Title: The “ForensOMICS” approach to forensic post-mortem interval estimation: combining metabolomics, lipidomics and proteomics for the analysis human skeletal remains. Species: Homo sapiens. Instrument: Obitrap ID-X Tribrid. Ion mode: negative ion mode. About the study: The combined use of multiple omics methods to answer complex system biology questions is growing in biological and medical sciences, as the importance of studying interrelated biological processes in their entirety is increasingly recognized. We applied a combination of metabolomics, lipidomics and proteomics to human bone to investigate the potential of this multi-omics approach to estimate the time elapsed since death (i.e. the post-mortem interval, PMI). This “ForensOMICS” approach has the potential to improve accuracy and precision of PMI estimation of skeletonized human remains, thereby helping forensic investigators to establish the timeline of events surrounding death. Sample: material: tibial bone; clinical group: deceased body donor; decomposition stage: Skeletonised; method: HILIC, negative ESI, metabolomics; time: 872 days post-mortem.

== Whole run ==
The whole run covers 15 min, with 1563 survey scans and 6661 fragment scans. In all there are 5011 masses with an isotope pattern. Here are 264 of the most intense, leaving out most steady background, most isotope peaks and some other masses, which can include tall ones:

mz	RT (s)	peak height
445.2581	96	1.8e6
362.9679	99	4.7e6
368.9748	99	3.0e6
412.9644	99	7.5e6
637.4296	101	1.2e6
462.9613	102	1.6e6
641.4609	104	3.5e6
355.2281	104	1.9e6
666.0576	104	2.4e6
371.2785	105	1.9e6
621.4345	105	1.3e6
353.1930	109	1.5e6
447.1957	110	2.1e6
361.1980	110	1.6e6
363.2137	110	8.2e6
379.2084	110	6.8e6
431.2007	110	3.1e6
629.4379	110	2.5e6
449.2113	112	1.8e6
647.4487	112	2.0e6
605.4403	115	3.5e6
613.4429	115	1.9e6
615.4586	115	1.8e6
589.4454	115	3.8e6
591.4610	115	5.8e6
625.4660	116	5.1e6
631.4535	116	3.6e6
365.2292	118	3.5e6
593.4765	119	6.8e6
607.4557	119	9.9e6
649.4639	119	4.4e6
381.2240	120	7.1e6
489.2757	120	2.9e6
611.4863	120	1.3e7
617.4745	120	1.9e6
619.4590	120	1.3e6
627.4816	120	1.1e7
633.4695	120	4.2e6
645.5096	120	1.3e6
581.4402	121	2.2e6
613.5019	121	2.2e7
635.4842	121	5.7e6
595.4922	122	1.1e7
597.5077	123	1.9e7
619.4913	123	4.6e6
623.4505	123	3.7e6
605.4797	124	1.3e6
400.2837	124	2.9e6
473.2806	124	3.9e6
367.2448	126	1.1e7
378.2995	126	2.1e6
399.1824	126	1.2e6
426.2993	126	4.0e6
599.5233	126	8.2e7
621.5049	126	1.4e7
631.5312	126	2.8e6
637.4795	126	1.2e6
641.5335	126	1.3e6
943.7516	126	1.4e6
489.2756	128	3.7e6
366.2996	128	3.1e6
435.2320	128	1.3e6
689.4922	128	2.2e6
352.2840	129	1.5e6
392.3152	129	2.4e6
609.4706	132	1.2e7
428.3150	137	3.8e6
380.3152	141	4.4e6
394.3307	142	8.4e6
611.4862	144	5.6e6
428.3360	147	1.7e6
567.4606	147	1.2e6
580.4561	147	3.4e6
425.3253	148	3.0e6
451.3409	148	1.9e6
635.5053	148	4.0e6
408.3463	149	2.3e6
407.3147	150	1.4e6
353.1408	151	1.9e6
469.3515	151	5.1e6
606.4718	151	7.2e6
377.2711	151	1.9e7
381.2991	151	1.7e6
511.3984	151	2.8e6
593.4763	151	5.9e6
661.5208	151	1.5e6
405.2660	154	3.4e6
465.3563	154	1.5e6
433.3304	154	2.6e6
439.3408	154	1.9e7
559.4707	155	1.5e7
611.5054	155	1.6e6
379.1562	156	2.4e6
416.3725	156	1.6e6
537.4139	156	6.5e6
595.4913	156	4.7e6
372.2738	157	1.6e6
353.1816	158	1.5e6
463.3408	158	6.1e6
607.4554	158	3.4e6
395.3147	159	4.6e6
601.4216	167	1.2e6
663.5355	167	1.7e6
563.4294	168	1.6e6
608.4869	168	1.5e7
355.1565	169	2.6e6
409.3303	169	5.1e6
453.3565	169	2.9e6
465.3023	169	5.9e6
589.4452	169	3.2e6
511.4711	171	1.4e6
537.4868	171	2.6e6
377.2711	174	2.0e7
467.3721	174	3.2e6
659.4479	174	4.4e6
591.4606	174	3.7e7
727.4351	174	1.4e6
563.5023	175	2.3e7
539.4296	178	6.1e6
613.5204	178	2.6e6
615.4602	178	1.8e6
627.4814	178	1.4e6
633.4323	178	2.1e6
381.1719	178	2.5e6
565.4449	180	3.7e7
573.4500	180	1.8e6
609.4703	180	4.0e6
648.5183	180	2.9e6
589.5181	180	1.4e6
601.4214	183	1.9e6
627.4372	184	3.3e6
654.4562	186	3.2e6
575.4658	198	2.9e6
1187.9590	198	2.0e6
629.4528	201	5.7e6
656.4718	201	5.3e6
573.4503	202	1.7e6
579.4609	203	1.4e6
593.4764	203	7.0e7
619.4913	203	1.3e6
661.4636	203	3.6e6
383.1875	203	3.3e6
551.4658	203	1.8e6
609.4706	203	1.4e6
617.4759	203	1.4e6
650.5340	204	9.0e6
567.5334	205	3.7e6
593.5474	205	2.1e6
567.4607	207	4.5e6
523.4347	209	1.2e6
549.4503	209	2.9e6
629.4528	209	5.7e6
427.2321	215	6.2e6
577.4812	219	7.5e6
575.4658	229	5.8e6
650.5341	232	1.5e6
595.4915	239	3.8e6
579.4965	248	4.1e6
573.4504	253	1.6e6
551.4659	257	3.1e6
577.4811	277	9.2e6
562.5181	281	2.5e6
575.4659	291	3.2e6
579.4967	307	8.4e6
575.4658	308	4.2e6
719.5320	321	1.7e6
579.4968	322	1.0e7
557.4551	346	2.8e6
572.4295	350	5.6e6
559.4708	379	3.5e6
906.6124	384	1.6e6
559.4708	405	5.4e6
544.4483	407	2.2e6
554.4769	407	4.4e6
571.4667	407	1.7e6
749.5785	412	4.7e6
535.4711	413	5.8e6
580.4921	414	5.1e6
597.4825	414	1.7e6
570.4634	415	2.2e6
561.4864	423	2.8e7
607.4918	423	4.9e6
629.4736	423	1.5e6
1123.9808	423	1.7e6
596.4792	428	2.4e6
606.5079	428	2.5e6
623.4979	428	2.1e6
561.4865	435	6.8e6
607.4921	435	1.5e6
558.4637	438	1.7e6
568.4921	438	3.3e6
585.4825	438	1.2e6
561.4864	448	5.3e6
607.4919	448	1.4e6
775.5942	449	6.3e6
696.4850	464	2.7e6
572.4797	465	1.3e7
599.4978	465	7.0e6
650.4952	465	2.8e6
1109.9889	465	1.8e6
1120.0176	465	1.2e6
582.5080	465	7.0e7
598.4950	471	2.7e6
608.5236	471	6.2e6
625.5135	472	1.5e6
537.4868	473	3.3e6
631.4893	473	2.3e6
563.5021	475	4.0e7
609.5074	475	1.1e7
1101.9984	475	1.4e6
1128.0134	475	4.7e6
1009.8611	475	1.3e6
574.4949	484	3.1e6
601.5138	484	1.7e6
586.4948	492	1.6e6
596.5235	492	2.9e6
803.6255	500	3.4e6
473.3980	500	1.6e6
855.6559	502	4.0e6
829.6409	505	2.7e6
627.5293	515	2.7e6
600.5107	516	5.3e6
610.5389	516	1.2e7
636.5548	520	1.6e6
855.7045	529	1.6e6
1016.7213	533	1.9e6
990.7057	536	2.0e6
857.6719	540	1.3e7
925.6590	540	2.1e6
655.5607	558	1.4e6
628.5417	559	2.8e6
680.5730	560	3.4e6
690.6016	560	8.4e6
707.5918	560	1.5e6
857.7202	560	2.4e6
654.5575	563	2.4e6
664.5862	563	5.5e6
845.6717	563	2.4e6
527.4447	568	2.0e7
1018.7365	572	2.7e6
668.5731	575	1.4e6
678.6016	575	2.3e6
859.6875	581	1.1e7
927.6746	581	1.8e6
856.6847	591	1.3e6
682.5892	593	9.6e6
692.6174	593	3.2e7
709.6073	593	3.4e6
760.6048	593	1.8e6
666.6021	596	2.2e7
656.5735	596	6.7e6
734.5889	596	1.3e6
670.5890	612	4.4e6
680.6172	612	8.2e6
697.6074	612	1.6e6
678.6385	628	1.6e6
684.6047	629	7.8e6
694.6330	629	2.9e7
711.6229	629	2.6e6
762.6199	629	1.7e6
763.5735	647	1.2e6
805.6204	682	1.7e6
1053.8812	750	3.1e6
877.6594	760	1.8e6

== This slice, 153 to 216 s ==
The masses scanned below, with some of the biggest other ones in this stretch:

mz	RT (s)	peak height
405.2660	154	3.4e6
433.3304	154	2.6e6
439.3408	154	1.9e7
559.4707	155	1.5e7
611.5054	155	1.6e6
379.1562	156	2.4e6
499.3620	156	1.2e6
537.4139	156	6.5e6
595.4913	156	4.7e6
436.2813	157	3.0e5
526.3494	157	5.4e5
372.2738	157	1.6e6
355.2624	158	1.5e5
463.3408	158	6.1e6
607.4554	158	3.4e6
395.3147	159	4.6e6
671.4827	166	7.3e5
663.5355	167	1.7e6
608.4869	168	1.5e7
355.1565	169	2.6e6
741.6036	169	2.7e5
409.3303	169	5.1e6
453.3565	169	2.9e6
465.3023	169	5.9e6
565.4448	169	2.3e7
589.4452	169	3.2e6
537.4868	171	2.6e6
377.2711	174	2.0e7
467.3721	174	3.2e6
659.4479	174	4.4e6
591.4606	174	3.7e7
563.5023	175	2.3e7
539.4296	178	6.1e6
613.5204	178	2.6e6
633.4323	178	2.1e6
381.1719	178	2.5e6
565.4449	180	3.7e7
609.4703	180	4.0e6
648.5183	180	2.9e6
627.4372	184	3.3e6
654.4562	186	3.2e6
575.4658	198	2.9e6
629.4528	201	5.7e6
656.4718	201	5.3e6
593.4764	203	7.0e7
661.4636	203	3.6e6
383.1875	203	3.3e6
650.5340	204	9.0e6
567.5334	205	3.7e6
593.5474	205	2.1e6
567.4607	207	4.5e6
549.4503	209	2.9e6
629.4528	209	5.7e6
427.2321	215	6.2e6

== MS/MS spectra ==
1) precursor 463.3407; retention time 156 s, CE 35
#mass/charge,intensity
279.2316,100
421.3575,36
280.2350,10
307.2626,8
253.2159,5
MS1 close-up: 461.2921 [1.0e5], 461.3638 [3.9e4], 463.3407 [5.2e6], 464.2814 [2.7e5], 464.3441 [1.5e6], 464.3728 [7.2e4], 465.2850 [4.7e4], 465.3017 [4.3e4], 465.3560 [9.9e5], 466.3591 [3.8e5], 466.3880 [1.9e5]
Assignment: Composition C28H47O5-; not identified further. (p = 0.96). Likely class: Prenol lipids. A better scan would help confirm this.
Assigned peaks:
253.2159 C16H29O2-
279.2316 C18H31O2-
307.2626 C20H35O2-

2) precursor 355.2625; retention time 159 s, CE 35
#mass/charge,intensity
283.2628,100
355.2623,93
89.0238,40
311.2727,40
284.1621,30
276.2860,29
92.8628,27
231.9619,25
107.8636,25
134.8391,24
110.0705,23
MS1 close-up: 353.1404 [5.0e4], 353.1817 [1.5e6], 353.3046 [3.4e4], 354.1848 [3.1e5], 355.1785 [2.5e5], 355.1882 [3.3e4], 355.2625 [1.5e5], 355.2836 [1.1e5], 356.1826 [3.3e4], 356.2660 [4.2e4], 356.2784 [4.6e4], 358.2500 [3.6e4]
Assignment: Neutral losses: CO2 to 311.2727. The spectrum may be mixed.

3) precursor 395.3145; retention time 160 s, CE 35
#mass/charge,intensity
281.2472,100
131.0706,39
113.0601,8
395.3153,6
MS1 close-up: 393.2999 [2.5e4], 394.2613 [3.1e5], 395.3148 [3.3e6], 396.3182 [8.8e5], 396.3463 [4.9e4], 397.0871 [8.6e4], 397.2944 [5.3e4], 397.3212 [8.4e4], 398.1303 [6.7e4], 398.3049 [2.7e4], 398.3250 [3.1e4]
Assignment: Likely formula C24H44O4 ([M-H]-, ion C24H43O4-). (p = 0.95). Likely class: Fatty Acyls.
Assigned peaks:
113.0601 C6H9O2-
131.0706 C6H11O3-
281.2472 C18H33O2-
395.3153 C24H43O4- (precursor)

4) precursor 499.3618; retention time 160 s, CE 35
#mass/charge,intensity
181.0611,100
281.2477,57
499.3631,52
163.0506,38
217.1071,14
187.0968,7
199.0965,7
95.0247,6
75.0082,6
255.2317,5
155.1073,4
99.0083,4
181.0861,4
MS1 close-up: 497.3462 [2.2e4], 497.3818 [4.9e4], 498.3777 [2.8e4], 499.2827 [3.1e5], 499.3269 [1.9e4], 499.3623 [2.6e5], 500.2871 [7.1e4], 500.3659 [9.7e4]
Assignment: Composition C28H51O7-; not identified further. This ion alone may not settle the call. Much of the strong signal is not assigned to this ion. The spectrum may be mixed.

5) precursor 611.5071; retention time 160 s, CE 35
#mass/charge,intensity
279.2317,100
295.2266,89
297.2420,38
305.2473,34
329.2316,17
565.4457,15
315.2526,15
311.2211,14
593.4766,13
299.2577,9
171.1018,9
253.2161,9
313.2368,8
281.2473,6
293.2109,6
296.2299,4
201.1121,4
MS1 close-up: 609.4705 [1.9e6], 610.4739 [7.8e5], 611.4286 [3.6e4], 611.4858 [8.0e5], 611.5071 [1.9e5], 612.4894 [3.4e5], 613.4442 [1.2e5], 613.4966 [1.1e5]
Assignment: Likely formula C40H68O4 ([M-H]-, ion C40H67O4-). (p = 0.89) Likely class: Fatty Acyls. A better scan would help confirm this. The spectrum may be mixed.
Assigned peaks:
171.1018 C9H15O3-
201.1121 C10H17O4-
253.2161 C16H29O2-
279.2317 C18H31O2-
281.2473 C18H33O2-
293.2109 C18H29O3-
295.2266 C18H31O3-
297.2420 C18H33O3-
299.2577 C18H35O3-
305.2473 C20H33O2-
311.2211 C18H31O4-
313.2368 C18H33O4-
315.2526 C18H35O4-
Candidates for C40H68O4 [M-H]-, with the chance of each:
26% CCCCCC=CCC=CCC=CC(CCCCCCCC(=O)O)OC(=O)CCCCCCCC=CCC=CCCCCC
4% CCCCCC=CCC=CCCCCCCCC(=O)OCC=CCOC(=O)CCCCCCCC=CCC=CCCCCC
3% CCC=CCC=CCC=CCC=CCCCCCCCCC(=O)OC(C=CCCCCCCCC)CCCCCCC(=O)O
67% other

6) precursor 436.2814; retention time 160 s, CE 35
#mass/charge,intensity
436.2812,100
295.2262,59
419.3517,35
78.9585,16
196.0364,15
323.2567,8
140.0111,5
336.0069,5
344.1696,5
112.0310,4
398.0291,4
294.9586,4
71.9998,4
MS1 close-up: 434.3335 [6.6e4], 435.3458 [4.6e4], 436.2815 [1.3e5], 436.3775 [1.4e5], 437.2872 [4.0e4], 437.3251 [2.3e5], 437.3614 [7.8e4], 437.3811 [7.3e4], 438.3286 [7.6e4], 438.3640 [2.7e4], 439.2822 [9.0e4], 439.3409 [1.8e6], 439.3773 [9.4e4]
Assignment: Tentatively the lipid LPE O-16:1 (C21H44NO6P, [M-H]-). A better scan would help confirm this. (p = 0.53) The spectrum may be mixed.
Assigned peaks:
78.9585 O3P-
140.0111 C2H7NO4P-
196.0364 C5H11NO5P-
295.2262 C18H31O3-
323.2567 C20H35O3-
436.2812 C21H43NO6P- (precursor)

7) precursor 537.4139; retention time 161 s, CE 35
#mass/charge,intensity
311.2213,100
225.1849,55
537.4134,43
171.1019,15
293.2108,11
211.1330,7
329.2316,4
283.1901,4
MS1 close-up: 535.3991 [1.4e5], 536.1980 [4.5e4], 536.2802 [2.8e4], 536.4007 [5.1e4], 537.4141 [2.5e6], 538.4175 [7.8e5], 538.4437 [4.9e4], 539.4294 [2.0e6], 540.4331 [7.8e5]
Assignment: Ion formula probably C32H57O6-. (p = 0.75).
Assigned peaks:
171.1019 C9H15O3-
211.1330 C12H19O3-
225.1849 C14H25O2-
283.1901 C16H27O4-
293.2108 C18H29O3-
311.2213 C18H31O4-
329.2316 C18H33O5-
537.4134 C32H57O6- (precursor)

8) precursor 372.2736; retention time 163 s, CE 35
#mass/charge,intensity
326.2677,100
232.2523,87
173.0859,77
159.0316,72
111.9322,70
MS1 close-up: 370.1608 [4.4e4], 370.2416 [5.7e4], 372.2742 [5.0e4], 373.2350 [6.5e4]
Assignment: Composition C20H38NO5-; not identified further. A better scan would help confirm this.

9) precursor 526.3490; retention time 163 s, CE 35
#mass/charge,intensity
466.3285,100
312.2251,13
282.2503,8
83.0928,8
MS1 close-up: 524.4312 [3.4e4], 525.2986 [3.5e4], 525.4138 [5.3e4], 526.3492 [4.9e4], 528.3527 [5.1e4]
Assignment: Likely formula C24H52NO6P ([M+HCOO]-, ion C25H53NO8P-). (p = 0.92). Likely class: Glycerophospholipids. A better scan would help confirm this.
Assigned peaks:
466.3285 C23H49NO6P-

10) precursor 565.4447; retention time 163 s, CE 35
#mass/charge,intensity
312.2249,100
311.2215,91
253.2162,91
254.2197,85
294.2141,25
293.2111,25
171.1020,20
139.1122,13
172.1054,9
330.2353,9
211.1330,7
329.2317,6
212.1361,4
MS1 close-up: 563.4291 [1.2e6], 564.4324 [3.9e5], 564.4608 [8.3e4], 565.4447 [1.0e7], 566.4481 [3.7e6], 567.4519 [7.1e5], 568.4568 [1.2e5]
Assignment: Ion formula probably C34H61O6-. (p = 0.63).
Assigned peaks:
139.1122 C9H15O-
171.1020 C9H15O3-
211.1330 C12H19O3-
253.2162 C16H29O2-
293.2111 C18H29O3-
311.2215 C18H31O4-
329.2317 C18H33O5-

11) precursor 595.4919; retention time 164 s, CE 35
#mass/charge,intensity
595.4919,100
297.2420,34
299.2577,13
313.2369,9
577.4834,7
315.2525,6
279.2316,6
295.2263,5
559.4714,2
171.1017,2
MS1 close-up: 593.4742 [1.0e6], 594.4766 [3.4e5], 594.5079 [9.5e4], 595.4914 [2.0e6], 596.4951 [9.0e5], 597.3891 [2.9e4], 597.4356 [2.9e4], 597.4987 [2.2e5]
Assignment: Composition C36H67O6-; not identified further. (p = 0.99). Likely class: Fatty Acyls.
Assigned peaks:
171.1017 C9H15O3-
279.2316 C18H31O2-
295.2263 C18H31O3-
297.2420 C18H33O3-
299.2577 C18H35O3-
313.2369 C18H33O4-
315.2525 C18H35O4-
559.4714 C36H63O4-
577.4834 C36H65O5-
595.4919 C36H67O6- (precursor)

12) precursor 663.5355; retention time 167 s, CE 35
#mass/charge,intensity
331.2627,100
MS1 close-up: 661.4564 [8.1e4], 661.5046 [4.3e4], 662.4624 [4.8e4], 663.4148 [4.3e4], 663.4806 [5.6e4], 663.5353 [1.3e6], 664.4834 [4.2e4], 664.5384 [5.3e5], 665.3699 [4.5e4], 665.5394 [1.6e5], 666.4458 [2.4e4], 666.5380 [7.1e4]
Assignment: Composition C44H71O4-; not identified further. (p = 0.99). Likely class: Fatty Acyls.
Assigned peaks:
331.2627 C22H35O2-

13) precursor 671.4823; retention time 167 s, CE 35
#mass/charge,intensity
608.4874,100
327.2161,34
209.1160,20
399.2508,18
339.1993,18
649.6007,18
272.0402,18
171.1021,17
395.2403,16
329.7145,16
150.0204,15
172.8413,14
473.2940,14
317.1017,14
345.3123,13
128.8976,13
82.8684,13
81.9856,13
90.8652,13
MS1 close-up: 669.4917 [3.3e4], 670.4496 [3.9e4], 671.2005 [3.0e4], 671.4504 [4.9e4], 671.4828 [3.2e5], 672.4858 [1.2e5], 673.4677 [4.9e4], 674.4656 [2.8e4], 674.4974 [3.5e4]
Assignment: Tentative formulas, best first: C36H67N2O9- 0.18.

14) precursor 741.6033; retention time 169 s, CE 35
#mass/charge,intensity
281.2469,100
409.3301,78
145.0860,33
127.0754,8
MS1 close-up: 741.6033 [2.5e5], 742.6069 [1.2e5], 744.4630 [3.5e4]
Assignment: Tentative formulas, best first: C47H81O6- 0.67. The first would be C47H82O6 as [M-H]-. Assuming C47H81O6-: peaks explained: 409.3301 C25H45O4-, 281.2469 C18H33O2-, 145.0860 C7H13O3-, 127.0754 C7H11O2-.

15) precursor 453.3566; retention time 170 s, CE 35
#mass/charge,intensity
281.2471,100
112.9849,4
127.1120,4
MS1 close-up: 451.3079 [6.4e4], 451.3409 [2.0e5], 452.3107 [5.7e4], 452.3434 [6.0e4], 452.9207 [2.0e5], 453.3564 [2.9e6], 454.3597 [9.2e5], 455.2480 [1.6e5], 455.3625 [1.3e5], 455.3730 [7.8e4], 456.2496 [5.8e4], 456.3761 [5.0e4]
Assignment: Composition C27H49O5-; not identified further. (p = 0.98).
Assigned peaks:
127.1120 C8H15O-
281.2471 C18H33O2-

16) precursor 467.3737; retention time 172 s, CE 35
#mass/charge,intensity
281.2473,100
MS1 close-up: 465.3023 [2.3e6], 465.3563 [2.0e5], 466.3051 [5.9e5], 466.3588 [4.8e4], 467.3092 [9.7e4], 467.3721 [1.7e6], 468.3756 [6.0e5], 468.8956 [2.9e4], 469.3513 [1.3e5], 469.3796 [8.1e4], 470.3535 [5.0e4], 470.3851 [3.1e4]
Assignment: Likely formula C28H52O5 ([M-H]-, ion C28H51O5-). (p = 0.94).
Assigned peaks:
281.2473 C18H33O2-
Candidates for C28H52O5 [M-H]-, with the chance of each:
5% CCCCCCCCC=CCCCCCCCC(=O)OC(CCCCCCCO)CC(=O)O (in silico)
3% CCCCCCCCC=CCCCCCCCC(=O)OC(CCCCCC(C)O)CC(=O)O (in silico)
92% other

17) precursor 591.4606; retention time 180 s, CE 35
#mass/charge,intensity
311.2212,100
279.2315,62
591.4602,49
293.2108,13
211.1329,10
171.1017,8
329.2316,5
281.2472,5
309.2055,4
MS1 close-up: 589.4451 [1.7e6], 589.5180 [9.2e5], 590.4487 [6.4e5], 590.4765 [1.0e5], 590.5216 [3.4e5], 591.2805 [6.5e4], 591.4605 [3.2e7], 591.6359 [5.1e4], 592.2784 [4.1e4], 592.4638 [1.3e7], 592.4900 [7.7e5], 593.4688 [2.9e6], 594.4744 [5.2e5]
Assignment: Composition C36H63O6-; not identified further. (p = 1.00). Likely class: Fatty Acyls.
Assigned peaks:
171.1017 C9H15O3-
211.1329 C12H19O3-
279.2315 C18H31O2-
281.2472 C18H33O2-
293.2108 C18H29O3-
309.2055 C18H29O4-
311.2212 C18H31O4-
329.2316 C18H33O5-
591.4602 C36H63O6- (precursor)

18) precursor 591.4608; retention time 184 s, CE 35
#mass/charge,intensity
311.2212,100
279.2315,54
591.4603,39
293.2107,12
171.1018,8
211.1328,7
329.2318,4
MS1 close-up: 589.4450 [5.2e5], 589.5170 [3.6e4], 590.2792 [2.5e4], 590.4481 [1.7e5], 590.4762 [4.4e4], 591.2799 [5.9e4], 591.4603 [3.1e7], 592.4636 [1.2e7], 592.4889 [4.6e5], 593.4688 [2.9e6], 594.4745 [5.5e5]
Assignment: Composition C36H63O6-; not identified further. (p = 1.00). Likely class: Fatty Acyls.
Assigned peaks:
171.1018 C9H15O3-
211.1328 C12H19O3-
279.2315 C18H31O2-
293.2107 C18H29O3-
311.2212 C18H31O4-
329.2318 C18H33O5-
591.4603 C36H63O6- (precursor)

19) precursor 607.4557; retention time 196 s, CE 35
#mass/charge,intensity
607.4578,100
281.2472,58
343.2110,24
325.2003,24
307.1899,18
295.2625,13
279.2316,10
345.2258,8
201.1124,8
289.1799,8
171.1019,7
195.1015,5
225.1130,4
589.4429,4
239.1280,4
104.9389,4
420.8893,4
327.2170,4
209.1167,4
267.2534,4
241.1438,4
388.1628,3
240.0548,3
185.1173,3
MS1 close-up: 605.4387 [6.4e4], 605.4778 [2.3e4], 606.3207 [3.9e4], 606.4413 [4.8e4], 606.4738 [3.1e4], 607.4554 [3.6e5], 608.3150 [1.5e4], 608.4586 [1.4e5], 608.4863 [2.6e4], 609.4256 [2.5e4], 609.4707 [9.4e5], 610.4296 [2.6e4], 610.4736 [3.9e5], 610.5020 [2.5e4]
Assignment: Ion formula probably C36H63O7-. (p = 0.58).
Assigned peaks:
171.1019 C9H15O3-
185.1173 C10H17O3-
195.1015 C11H15O3-
201.1124 C10H17O4-
209.1167 C12H17O3-
225.1130 C12H17O4-
239.1280 C13H19O4-
241.1438 C13H21O4-
279.2316 C18H31O2-
281.2472 C18H33O2-
289.1799 C18H25O3-
295.2625 C19H35O2-
307.1899 C18H27O4-
325.2003 C18H29O5-
327.2170 C18H31O5-
343.2110 C18H31O6-
345.2258 C18H33O6-
589.4429 C36H61O6-
607.4578 C36H63O7- (precursor)

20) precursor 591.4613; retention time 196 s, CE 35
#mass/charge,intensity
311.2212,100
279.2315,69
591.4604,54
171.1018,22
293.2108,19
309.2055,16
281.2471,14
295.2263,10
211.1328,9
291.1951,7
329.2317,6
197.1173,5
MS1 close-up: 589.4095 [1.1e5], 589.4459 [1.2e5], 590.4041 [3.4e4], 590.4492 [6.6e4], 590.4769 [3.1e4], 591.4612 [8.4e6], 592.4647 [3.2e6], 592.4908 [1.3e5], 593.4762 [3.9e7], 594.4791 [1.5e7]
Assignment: Composition C36H63O6-; not identified further. (p = 1.00). Likely class: Fatty Acyls.
Assigned peaks:
171.1018 C9H15O3-
197.1173 C11H17O3-
211.1328 C12H19O3-
279.2315 C18H31O2-
281.2471 C18H33O2-
291.1951 C18H27O3-
293.2108 C18H29O3-
295.2263 C18H31O3-
309.2055 C18H29O4-
311.2212 C18H31O4-
329.2317 C18H33O5-
591.4604 C36H63O6- (precursor)

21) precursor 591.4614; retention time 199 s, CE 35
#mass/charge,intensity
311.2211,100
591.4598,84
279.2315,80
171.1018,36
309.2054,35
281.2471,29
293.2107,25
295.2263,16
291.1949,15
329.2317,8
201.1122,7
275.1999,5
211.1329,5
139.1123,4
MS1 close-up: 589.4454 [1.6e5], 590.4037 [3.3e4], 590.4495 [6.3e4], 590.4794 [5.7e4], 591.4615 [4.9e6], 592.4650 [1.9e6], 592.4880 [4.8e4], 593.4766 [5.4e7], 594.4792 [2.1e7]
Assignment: Composition C36H63O6-; not identified further. (p = 1.00). Likely class: Fatty Acyls.
Assigned peaks:
139.1123 C9H15O-
171.1018 C9H15O3-
201.1122 C10H17O4-
211.1329 C12H19O3-
275.1999 C18H27O2-
279.2315 C18H31O2-
281.2471 C18H33O2-
291.1949 C18H27O3-
293.2107 C18H29O3-
295.2263 C18H31O3-
309.2054 C18H29O4-
311.2211 C18H31O4-
329.2317 C18H33O5-
591.4598 C36H63O6- (precursor)

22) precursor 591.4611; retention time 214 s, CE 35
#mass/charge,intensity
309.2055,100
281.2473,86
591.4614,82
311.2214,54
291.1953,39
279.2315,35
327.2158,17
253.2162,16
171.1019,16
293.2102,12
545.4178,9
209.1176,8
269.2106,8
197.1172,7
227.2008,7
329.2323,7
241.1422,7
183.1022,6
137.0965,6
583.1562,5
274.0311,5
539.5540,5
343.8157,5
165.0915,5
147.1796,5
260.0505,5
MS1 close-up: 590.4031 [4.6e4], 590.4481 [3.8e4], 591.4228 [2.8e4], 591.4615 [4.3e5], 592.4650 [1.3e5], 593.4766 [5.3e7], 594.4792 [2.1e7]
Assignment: Composition C36H63O6-; not identified further. (p = 1.00). Likely class: Fatty Acyls.
Assigned peaks:
137.0965 C9H13O-
165.0915 C10H13O2-
171.1019 C9H15O3-
183.1022 C10H15O3-
197.1172 C11H17O3-
209.1176 C12H17O3-
227.2008 C14H27O2-
241.1422 C13H21O4-
253.2162 C16H29O2-
269.2106 C16H29O3-
279.2315 C18H31O2-
281.2473 C18H33O2-
291.1953 C18H27O3-
293.2102 C18H29O3-
309.2055 C18H29O4-
311.2214 C18H31O4-
327.2158 C18H31O5-
329.2323 C18H33O5-
545.4178 C34H57O5-
591.4614 C36H63O6- (precursor)

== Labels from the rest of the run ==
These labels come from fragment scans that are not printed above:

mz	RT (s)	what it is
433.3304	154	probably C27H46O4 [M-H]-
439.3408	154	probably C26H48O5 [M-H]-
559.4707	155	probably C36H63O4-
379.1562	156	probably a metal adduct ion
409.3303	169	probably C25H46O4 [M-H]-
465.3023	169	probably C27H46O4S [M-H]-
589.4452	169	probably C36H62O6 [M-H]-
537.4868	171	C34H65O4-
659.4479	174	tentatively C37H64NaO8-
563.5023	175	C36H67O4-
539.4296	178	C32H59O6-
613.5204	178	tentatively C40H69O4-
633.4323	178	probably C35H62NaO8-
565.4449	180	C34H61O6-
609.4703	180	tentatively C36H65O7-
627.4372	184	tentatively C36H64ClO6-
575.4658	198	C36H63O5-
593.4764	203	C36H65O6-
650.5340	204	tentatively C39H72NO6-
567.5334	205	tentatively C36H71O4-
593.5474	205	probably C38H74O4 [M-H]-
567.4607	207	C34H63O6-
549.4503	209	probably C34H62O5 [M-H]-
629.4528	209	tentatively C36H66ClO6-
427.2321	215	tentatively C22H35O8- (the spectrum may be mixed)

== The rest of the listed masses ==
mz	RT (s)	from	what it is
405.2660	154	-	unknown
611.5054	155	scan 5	probably C40H68O4 [M-H]- (the spectrum may be mixed)
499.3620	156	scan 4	probably C28H51O7- (the spectrum may be mixed)
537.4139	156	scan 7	tentatively C32H57O6-
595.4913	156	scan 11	C36H67O6-
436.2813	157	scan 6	tentatively LPE O-16:1, C21H44NO6P [M-H]- (the spectrum may be mixed)
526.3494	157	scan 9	probably C24H52NO6P [M+HCOO]-
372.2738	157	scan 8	probably C20H38NO5-
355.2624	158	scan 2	unknown
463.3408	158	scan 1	probably C28H47O5-
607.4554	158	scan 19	tentatively C36H63O7-
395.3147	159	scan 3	probably C24H44O4 [M-H]-
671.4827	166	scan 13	unknown
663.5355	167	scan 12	C44H71O4-
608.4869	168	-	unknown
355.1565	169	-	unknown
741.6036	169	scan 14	unknown
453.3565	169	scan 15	C27H49O5-
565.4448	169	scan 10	tentatively C34H61O6-
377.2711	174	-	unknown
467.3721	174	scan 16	probably C28H52O5 [M-H]-
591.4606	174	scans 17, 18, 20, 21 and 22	C36H63O6-
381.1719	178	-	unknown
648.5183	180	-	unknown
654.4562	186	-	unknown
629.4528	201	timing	probably [M+Cl]- of the molecule that gives 593.4764 (C36H66O6)
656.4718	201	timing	probably [M+NO3]- of the molecule that gives 593.4764 (C36H66O6)
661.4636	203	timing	probably [M-H+HCOONa]- of the molecule that gives 593.4764 (C36H66O6)
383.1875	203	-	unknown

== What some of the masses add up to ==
- At 203 s, 4 masses probably come from one molecule, C36H66O6: 593.4764 [M-H]-, 629.4528 [M+Cl]-, 656.4718 [M+NO3]- and 661.4636 [M-H+HCOONa]-.